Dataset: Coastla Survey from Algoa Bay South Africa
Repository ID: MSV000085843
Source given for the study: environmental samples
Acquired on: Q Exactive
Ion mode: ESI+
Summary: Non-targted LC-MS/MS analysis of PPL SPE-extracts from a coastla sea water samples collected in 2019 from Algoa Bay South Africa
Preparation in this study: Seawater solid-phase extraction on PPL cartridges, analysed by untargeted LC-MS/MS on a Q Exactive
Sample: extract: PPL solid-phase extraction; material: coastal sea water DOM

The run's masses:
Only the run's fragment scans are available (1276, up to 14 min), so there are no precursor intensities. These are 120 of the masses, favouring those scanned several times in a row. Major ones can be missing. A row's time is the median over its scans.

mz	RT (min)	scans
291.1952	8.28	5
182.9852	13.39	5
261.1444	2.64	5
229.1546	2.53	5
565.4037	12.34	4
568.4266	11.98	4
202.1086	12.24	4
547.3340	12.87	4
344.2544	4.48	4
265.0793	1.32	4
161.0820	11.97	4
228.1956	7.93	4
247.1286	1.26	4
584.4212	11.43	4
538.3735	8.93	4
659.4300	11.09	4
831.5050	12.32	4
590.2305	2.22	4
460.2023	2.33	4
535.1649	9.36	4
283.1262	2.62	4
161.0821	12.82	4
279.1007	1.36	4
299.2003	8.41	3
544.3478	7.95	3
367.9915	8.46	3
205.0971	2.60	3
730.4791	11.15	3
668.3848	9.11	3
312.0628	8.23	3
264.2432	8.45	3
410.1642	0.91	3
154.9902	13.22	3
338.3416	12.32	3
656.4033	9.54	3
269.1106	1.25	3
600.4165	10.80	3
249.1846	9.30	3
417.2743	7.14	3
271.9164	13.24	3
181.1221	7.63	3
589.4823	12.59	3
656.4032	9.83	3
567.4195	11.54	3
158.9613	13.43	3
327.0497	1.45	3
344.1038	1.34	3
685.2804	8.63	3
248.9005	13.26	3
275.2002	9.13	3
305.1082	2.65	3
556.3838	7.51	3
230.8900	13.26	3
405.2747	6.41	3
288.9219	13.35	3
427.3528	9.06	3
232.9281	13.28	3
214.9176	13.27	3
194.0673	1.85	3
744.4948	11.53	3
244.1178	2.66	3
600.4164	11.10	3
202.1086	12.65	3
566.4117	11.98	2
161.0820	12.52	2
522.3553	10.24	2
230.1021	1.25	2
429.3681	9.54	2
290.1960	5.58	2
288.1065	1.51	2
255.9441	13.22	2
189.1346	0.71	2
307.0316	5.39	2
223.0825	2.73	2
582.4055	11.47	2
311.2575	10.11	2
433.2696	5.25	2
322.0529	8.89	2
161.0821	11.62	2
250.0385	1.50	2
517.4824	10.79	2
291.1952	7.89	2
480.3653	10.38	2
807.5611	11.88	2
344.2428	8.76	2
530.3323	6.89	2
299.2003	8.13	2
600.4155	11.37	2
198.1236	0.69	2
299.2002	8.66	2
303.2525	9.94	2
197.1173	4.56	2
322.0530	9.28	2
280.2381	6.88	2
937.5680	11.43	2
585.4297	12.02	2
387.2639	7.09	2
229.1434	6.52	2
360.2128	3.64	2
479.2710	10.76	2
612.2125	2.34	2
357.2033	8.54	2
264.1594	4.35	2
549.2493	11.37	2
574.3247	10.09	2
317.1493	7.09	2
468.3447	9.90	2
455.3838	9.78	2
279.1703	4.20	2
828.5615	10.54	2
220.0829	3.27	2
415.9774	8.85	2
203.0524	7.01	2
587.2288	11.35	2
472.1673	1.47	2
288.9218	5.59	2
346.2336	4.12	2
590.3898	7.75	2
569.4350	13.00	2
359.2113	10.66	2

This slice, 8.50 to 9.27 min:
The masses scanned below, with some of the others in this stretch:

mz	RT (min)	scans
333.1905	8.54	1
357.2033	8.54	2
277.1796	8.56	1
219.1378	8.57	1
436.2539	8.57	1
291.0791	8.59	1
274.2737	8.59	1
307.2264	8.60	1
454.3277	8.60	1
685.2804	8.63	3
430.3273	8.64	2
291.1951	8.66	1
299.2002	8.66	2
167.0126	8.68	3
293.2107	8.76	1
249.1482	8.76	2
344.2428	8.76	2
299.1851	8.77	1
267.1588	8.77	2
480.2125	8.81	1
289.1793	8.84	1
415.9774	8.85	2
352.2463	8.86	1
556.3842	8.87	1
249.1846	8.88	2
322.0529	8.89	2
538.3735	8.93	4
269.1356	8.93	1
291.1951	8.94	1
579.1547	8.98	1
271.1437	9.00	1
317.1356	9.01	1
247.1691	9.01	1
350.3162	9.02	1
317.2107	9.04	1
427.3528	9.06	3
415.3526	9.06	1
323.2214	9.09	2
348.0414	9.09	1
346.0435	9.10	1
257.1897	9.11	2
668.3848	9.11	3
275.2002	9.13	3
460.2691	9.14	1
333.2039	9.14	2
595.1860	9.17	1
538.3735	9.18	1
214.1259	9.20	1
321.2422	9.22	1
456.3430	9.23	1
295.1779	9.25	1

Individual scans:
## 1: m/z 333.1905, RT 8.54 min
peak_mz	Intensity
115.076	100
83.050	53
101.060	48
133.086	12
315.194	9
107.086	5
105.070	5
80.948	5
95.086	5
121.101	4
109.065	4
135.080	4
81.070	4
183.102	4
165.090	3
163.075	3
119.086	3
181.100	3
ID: C16H29O7+; most likely C16H28O7 as [M+H]+. No structure assigned. (p = 0.95). Class: Fatty Acyls.
Peaks: m/z 83.050 C5H7O+; m/z 95.086 C7H11+; m/z 101.060 C5H9O2+; m/z 105.070 C8H9+; m/z 107.086 C8H11+; m/z 115.076 C6H11O2+; m/z 121.101 C9H13+; m/z 133.086 C6H13O3+

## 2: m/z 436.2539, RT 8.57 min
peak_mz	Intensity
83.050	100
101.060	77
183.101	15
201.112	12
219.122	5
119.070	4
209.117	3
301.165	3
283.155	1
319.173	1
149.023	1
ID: C20H38NO9+; most likely C20H34O9 as [M+NH4]+. No structure assigned. (p = 0.99).
Peaks: m/z 83.050 C5H7O+; m/z 101.060 C5H9O2+; m/z 183.101 C10H15O3+; m/z 201.112 C10H17O4+

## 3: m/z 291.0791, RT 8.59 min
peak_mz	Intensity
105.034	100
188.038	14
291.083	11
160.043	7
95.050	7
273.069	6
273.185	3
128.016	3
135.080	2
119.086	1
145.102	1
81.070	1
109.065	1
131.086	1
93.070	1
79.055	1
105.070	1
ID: C14H15N2O3S+; most likely C14H14N2O3S as [M+H]+. No structure assigned. (p = 0.74).
Peaks: m/z 95.050 C6H7O+; m/z 105.034 C7H5O+; m/z 160.043 C6H10NO2S+; m/z 188.038 C7H10NO3S+; m/z 273.069 C14H13N2O2S+ (H2O lost); m/z 291.083 precursor

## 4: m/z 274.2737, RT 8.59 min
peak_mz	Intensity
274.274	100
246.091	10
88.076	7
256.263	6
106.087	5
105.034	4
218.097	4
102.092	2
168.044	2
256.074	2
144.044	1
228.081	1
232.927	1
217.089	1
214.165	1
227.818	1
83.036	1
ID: Composition C16H36NO2+; not identified further.

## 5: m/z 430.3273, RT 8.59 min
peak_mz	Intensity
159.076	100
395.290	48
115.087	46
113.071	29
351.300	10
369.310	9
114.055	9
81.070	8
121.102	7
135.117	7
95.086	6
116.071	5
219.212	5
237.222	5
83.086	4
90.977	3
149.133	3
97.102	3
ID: Best ion formula, uncertain: C22H44N3O5+. (p = 0.89). Class: Carboxylic acids and derivatives.
Peaks: m/z 81.070 C6H9+; m/z 95.086 C7H11+; m/z 113.071 C5H9N2O+; m/z 114.055 C5H8NO2+; m/z 115.087 C5H11N2O+; m/z 116.071 C5H10NO2+; m/z 121.102 C9H13+; m/z 135.117 C10H15+; m/z 159.076 C6H11N2O3+; m/z 219.212 C16H27+; m/z 237.222 C16H29O+; m/z 351.300 C21H39N2O2+ (CH5NO3 lost); m/z 395.290 C22H39N2O4+ (H2O + NH3 lost)

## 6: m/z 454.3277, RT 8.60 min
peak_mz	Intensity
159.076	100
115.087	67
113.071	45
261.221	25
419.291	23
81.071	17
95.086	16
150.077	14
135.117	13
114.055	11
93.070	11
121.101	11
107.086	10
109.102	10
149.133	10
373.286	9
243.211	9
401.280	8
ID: C24H44N3O5+ fits the precursor's mass; [M+H]+ of C24H43N3O5. Structure not assigned.
Peaks: m/z 81.071 C6H9+; m/z 93.070 C7H9+; m/z 95.086 C7H11+; m/z 107.086 C8H11+; m/z 109.102 C8H13+; m/z 113.071 C5H9N2O+; m/z 114.055 C5H8NO2+; m/z 115.087 C5H11N2O+; m/z 121.101 C9H13+; m/z 135.117 C10H15+; m/z 149.133 C11H17+; m/z 150.077 C5H12NO4+; m/z 159.076 C6H11N2O3+; m/z 243.211 C18H27+; m/z 261.221 C18H29O+; m/z 373.286 C23H37N2O2+; m/z 401.280 C24H37N2O3+ (2 H2O + NH3 lost); m/z 419.291 C24H39N2O4+ (H2O + NH3 lost)

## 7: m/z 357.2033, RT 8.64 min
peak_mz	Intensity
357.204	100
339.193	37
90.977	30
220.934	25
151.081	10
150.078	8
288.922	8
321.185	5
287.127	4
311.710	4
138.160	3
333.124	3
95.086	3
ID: Best ion formula, uncertain: C20H30NaO4+.

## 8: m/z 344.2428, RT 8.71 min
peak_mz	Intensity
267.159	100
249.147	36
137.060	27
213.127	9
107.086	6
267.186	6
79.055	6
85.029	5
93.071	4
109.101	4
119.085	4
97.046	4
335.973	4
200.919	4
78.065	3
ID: C18H34NO5+; most likely C18H30O5 as [M+NH4]+. No structure assigned. (p = 0.83).
Peaks: m/z 79.055 C6H7+; m/z 85.029 C4H5O2+; m/z 93.071 C7H9+; m/z 107.086 C8H11+; m/z 109.101 C8H13+; m/z 137.060 C8H9O2+; m/z 213.127 C15H17O+; m/z 267.159 C15H23O4+

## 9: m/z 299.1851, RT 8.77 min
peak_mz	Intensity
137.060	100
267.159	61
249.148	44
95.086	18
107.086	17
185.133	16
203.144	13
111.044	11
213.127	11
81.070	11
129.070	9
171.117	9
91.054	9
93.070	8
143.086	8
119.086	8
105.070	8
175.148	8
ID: Composition C16H27O5+; not identified further. (p = 1.00).
Peaks: m/z 81.070 C6H9+; m/z 91.054 C7H7+; m/z 93.070 C7H9+; m/z 95.086 C7H11+; m/z 105.070 C8H9+; m/z 107.086 C8H11+; m/z 111.044 C6H7O2+; m/z 119.086 C9H11+; m/z 129.070 C10H9+; m/z 137.060 C8H9O2+; m/z 143.086 C11H11+; m/z 171.117 C13H15+; m/z 175.148 C13H19+; m/z 185.133 C14H17+; m/z 203.144 C14H19O+; m/z 213.127 C15H17O+; m/z 249.148 C15H21O3+; m/z 267.159 C15H23O4+ (CH4O lost)

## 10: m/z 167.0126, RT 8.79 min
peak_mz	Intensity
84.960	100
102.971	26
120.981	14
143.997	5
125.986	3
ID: Likely inorganic or metal-containing ion. (p = 0.80)

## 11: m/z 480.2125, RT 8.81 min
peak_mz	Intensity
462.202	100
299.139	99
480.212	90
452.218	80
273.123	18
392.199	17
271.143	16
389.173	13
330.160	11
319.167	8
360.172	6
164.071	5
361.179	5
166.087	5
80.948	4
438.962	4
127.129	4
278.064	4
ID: C26H30N3O6+; most likely C26H29N3O6 as [M+H]+. No structure assigned. (p = 0.96). Class: Tetrapyrroles and derivatives.
Peaks: m/z 164.071 C9H10NO2+; m/z 166.087 C9H12NO2+; m/z 273.123 C15H17N2O3+; m/z 299.139 C17H19N2O3+; m/z 330.160 C21H20N3O+; m/z 360.172 C22H22N3O2+; m/z 389.173 C23H23N3O3+•; m/z 392.199 C25H28O4+•; m/z 452.218 C25H30N3O5+ (CO lost); m/z 462.202 C26H28N3O5+ (H2O lost); m/z 480.212 precursor
Ranked candidates for C26H29N3O6 [M+H]+: C=CC1=C(C)C(=Cc2[nH]c(Cc3[nH]c(C=O)c(C)c3CCC(=O)O)c(CCC(=O)O)c2C)NC1=O (12%); C=CC1=C(C)C(=O)NC1=Cc1[nH]c(Cc2[nH]c(C=O)c(C)c2CCC(=O)O)c(CCC(=O)O)c1C (6%); other (82%)

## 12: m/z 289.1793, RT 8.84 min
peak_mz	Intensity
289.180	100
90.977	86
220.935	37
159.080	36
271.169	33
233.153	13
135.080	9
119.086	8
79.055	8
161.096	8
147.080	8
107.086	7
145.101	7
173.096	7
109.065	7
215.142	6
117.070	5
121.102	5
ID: Composition C18H25O3+; not identified further.

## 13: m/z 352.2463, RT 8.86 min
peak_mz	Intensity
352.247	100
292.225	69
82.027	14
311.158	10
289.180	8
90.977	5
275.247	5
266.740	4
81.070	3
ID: Losses from the precursor: C2H4O2 to 292.225. Small ions: 81.070 C6H9+.

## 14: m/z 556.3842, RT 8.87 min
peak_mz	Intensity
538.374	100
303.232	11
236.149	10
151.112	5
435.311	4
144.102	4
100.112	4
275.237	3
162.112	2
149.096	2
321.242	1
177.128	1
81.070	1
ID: Best ion formula, uncertain: C30H54NO8+. (p = 0.69).
Peaks: m/z 151.112 C10H15O+; m/z 236.149 C10H22NO5+; m/z 303.232 C20H31O2+; m/z 538.374 C30H52NO7+ (H2O lost)

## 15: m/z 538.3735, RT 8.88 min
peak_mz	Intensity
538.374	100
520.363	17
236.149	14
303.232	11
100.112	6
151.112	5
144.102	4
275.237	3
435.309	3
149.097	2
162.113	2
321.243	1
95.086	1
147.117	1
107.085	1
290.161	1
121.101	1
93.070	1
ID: Best ion formula, uncertain: C30H52NO7+. (p = 0.66).
Peaks: m/z 93.070 C7H9+; m/z 95.086 C7H11+; m/z 100.112 C6H14N+; m/z 107.085 C8H11+; m/z 121.101 C9H13+; m/z 144.102 C7H14NO2+; m/z 147.117 C11H15+; m/z 149.097 C10H13O+; m/z 151.112 C10H15O+; m/z 162.113 C7H16NO3+; m/z 236.149 C10H22NO5+; m/z 275.237 C19H31O+; m/z 290.161 C13H24NO6+; m/z 303.232 C20H31O2+; m/z 321.243 C20H33O3+; m/z 520.363 C30H50NO6+ (H2O lost); m/z 538.374 precursor

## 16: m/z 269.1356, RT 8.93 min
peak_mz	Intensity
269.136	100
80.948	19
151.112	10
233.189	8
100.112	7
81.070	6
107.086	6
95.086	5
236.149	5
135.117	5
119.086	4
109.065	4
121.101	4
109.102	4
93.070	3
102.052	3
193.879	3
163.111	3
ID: Small ions: 119.086 C9H11+, 109.102 C8H13+, 107.086 C8H11+, 100.112 C6H14N+, 95.086 C7H11+, 93.070 C7H9+, 81.070 C6H9+.

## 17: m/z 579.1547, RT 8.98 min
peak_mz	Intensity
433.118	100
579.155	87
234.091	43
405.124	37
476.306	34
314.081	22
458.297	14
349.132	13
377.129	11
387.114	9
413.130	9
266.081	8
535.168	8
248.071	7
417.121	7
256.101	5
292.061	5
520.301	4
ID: Best ion formula, uncertain: C36H23N2O6+. This spectrum alone may not be enough to confirm it. (p = 0.60).
Peaks: m/z 234.091 C16H12NO+; m/z 248.071 C16H10NO2+; m/z 266.081 C16H12NO3+; m/z 292.061 C17H10NO4+; m/z 314.081 C20H12NO3+; m/z 377.129 C25H17N2O2+; m/z 387.114 C26H15N2O2+; m/z 405.124 C26H17N2O3+; m/z 413.130 C28H17N2O2+; m/z 433.118 C27H17N2O4+; m/z 579.155 precursor

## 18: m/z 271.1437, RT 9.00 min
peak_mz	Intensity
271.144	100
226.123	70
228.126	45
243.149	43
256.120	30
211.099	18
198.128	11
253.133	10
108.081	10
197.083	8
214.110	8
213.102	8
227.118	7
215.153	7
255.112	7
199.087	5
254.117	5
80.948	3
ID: C16H19N2O2+; most likely C16H18N2O2 as [M+H]+. No structure assigned. (p = 0.91).
Peaks: m/z 108.081 C7H10N+; m/z 197.083 C13H11NO+•; m/z 198.128 C14H16N+ (C2H3NO2 lost); m/z 199.087 C12H11N2O+ (C4H8O lost); m/z 211.099 C14H13NO+•; m/z 213.102 C13H13N2O+ (C3H6O lost); m/z 214.110 C13H14N2O+•; m/z 226.123 C15H16NO+ (CH3NO lost); m/z 227.118 C14H15N2O+ (C2H4O lost); m/z 228.126 C14H16N2O+•; m/z 243.149 C15H19N2O+ (CO lost); m/z 253.133 C16H17N2O+ (H2O lost); m/z 254.117 C16H16NO2+ (NH3 lost); m/z 255.112 C15H15N2O2+ (CH4 lost); m/z 256.120 C15H16N2O2+•; m/z 271.144 precursor

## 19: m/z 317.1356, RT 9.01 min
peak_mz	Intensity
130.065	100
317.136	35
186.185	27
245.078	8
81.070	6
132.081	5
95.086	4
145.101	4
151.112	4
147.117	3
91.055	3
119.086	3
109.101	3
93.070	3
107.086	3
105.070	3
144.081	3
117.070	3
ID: Best ion formula, uncertain: C16H22NaO5+. Another ion of the same compound would help confirm this. Some main peaks are unassigned, so the spectrum may be mixed.

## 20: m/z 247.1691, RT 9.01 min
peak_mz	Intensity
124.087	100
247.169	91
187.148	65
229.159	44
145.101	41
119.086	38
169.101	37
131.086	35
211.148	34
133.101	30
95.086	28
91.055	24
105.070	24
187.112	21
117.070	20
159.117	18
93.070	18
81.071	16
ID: Composition C16H23O2+; not identified further. (p = 1.00).
Peaks: m/z 81.071 C6H9+; m/z 91.055 C7H7+; m/z 93.070 C7H9+; m/z 95.086 C7H11+; m/z 105.070 C8H9+; m/z 117.070 C9H9+; m/z 119.086 C9H11+; m/z 131.086 C10H11+; m/z 133.101 C10H13+; m/z 145.101 C11H13+; m/z 159.117 C12H15+ (C4H8O2 lost); m/z 169.101 C13H13+; m/z 187.112 C13H15O+ (C3H8O lost); m/z 187.148 C14H19+ (C2H4O2 lost); m/z 211.148 C16H19+ (2 H2O lost); m/z 229.159 C16H21O+ (H2O lost); m/z 247.169 precursor

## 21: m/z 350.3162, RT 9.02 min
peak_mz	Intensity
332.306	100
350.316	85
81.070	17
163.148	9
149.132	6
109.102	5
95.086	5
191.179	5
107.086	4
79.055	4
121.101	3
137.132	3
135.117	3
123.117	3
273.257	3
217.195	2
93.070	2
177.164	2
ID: C21H40N3O+; most likely C21H39N3O as [M+H]+. No structure assigned. (p = 0.89). Class: Prenol lipids.
Peaks: m/z 81.070 C6H9+; m/z 95.086 C7H11+; m/z 109.102 C8H13+; m/z 149.132 C11H17+; m/z 163.148 C12H19+; m/z 191.179 C14H23+; m/z 332.306 C21H38N3+ (H2O lost); m/z 350.316 precursor

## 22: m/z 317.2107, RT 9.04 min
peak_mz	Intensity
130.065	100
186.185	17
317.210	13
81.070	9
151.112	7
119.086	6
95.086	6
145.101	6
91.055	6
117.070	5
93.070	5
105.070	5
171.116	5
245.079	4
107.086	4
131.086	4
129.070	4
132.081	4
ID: Composition C20H29O3+; not identified further. Some main peaks are unassigned, so the spectrum may be mixed.

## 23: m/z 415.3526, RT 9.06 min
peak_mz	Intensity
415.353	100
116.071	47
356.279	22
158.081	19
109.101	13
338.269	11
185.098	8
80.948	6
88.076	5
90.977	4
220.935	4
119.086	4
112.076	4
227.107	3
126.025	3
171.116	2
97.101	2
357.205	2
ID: Best formula C23H46N2O4 as [M+H]+; not identified further.
Peaks: m/z 88.076 C4H10NO+; m/z 97.101 C7H13+; m/z 109.101 C8H13+; m/z 112.076 C6H10NO+; m/z 116.071 C5H10NO2+; m/z 119.086 C9H11+; m/z 158.081 C7H12NO3+; m/z 171.116 C13H15+; m/z 338.269 C20H36NO3+; m/z 356.279 C20H38NO4+ (C3H9N lost); m/z 415.353 precursor

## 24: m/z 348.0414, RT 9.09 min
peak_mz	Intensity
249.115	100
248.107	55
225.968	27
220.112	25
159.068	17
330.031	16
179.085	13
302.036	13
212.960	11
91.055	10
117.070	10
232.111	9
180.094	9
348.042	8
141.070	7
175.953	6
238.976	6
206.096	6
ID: Losses from the precursor: H2O to 330.031, CH2O2 to 302.036. Small ions: 141.070 C11H9+, 117.070 C9H9+, 91.055 C7H7+.

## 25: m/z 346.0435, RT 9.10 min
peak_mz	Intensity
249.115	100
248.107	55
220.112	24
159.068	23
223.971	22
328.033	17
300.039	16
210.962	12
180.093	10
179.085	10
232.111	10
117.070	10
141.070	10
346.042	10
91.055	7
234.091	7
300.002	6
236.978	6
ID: C17H17BrNO2+; most likely C17H16BrNO2 as [M+H]+. No structure assigned. (p = 0.89).
Peaks: m/z 91.055 C7H7+; m/z 117.070 C9H9+; m/z 141.070 C11H9+; m/z 159.068 C10H9NO+•; m/z 179.085 C14H11+; m/z 180.093 C14H12+•; m/z 220.112 C16H14N+; m/z 223.971 C9H7BrNO+; m/z 234.091 C16H12NO+; m/z 248.107 C17H14NO+; m/z 249.115 C17H15NO+•; m/z 300.002 C15H11BrNO+ (C2H6O lost); m/z 300.039 C16H15BrN+ (CH2O2 lost); m/z 328.033 C17H15BrNO+ (H2O lost); m/z 346.042 precursor

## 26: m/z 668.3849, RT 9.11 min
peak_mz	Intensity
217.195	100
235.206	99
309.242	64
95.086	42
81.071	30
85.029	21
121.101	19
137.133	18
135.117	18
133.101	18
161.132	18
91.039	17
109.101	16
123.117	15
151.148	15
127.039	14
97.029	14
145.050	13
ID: Best ion formula, uncertain: C31H58NO14+.
Peaks: m/z 81.071 C6H9+; m/z 85.029 C4H5O2+; m/z 91.039 C3H7O3+; m/z 95.086 C7H11+; m/z 97.029 C5H5O2+; m/z 109.101 C8H13+; m/z 121.101 C9H13+; m/z 123.117 C9H15+; m/z 127.039 C6H7O3+; m/z 133.101 C10H13+; m/z 135.117 C10H15+; m/z 137.133 C10H17+; m/z 145.050 C6H9O4+; m/z 151.148 C11H19+; m/z 161.132 C12H17+; m/z 217.195 C16H25+; m/z 235.206 C16H27O+; m/z 309.242 C19H33O3+

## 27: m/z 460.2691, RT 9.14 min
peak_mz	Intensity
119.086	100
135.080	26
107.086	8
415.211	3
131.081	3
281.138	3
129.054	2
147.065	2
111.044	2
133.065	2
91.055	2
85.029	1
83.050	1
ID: The ion is best explained as C26H38NO6+.
Peaks: m/z 107.086 C8H11+; m/z 119.086 C9H11+; m/z 135.080 C9H11O+

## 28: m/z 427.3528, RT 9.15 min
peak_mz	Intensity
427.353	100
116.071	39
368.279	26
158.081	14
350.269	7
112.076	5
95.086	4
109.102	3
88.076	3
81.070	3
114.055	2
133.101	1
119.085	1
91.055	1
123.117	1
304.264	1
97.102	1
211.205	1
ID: Composition C24H47N2O4+; not identified further. (p = 0.99).
Peaks: m/z 81.070 C6H9+; m/z 88.076 C4H10NO+; m/z 95.086 C7H11+; m/z 109.102 C8H13+; m/z 112.076 C6H10NO+; m/z 114.055 C5H8NO2+; m/z 116.071 C5H10NO2+; m/z 158.081 C7H12NO3+; m/z 350.269 C21H36NO3+; m/z 368.279 C21H38NO4+ (C3H9N lost); m/z 427.353 precursor

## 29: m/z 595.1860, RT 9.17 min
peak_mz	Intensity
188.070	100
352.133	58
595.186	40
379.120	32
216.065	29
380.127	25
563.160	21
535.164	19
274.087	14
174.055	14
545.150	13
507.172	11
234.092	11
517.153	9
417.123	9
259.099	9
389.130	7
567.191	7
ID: C37H27N2O6+; most likely C37H26N2O6 as [M+H]+. No structure assigned. (p = 0.80).
Peaks: m/z 174.055 C10H8NO2+; m/z 188.070 C11H10NO2+; m/z 216.065 C12H10NO3+; m/z 234.092 C16H12NO+; m/z 274.087 C18H12NO2+; m/z 352.133 C24H18NO2+; m/z 379.120 C25H17NO3+•; m/z 380.127 C25H18NO3+; m/z 389.130 C26H17N2O2+; m/z 417.123 C27H17N2O3+; m/z 507.172 C34H23N2O3+ (C3H4O3 lost); m/z 545.150 C36H21N2O4+; m/z 563.160 C36H23N2O5+ (CH4O lost); m/z 567.191 C36H27N2O5+ (CO lost); m/z 595.186 precursor

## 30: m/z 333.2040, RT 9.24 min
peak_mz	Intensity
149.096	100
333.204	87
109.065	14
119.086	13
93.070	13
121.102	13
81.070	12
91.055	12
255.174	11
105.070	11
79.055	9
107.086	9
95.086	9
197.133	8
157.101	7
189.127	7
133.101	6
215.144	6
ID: Small ions: 157.101 C12H13+, 149.096 C10H13O+, 133.101 C10H13+, 121.102 C9H13+, 119.086 C9H11+, 109.065 C7H9O+, 107.086 C8H11+, 105.070 C8H9+, 95.086 C7H11+, 93.070 C7H9+, 91.055 C7H7+, 81.070 C6H9+, 79.055 C6H7+. Candidate ion formulas, none certain: C18H30NaO4+ 0.17.

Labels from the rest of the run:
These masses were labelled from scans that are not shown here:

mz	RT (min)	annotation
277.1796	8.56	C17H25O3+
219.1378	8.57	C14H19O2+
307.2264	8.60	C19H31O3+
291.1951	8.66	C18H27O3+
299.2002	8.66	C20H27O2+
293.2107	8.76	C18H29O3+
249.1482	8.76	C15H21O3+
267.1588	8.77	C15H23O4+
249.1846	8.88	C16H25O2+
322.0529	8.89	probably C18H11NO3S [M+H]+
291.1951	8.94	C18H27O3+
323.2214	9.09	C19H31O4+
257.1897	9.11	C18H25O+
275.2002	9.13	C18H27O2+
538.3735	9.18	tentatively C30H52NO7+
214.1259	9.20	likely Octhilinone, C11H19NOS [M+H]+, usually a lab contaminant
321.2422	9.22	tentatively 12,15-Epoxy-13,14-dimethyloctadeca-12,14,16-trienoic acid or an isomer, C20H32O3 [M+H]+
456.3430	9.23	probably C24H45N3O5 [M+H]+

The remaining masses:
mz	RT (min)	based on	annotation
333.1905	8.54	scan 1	probably C16H28O7 [M+H]+
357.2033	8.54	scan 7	tentatively C20H30NaO4+
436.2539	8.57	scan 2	probably C20H34O9 [M+NH4]+
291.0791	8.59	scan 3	probably C14H14N2O3S [M+H]+
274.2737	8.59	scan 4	probably C16H36NO2+
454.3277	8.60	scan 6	probably C24H43N3O5 [M+H]+
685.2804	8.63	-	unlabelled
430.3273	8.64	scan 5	tentatively C22H44N3O5+
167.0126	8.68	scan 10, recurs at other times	probably an inorganic or metal-containing ion (perhaps background, or a peak's tail)
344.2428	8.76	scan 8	probably C18H30O5 [M+NH4]+
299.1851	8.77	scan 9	C16H27O5+
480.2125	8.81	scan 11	probably C26H29N3O6 [M+H]+
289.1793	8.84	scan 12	probably C18H25O3+
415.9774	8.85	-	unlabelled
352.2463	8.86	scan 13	unlabelled
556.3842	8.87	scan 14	tentatively C30H54NO8+
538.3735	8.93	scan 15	tentatively C30H52NO7+
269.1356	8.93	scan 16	unlabelled
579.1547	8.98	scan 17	tentatively C36H23N2O6+
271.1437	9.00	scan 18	probably C16H18N2O2 [M+H]+
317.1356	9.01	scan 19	tentatively C16H22NaO5+ (the spectrum may be mixed)
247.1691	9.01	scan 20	C16H23O2+
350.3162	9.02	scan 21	probably C21H39N3O [M+H]+
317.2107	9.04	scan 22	probably C20H29O3+ (the spectrum may be mixed)
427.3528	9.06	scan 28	C24H47N2O4+
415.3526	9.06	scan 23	probably C23H46N2O4 [M+H]+
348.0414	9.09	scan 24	unlabelled
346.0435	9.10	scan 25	probably C17H16BrNO2 [M+H]+
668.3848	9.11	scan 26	tentatively C31H58NO14+
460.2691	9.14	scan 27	C26H38NO6+
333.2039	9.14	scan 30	unlabelled
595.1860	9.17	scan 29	probably C37H26N2O6 [M+H]+
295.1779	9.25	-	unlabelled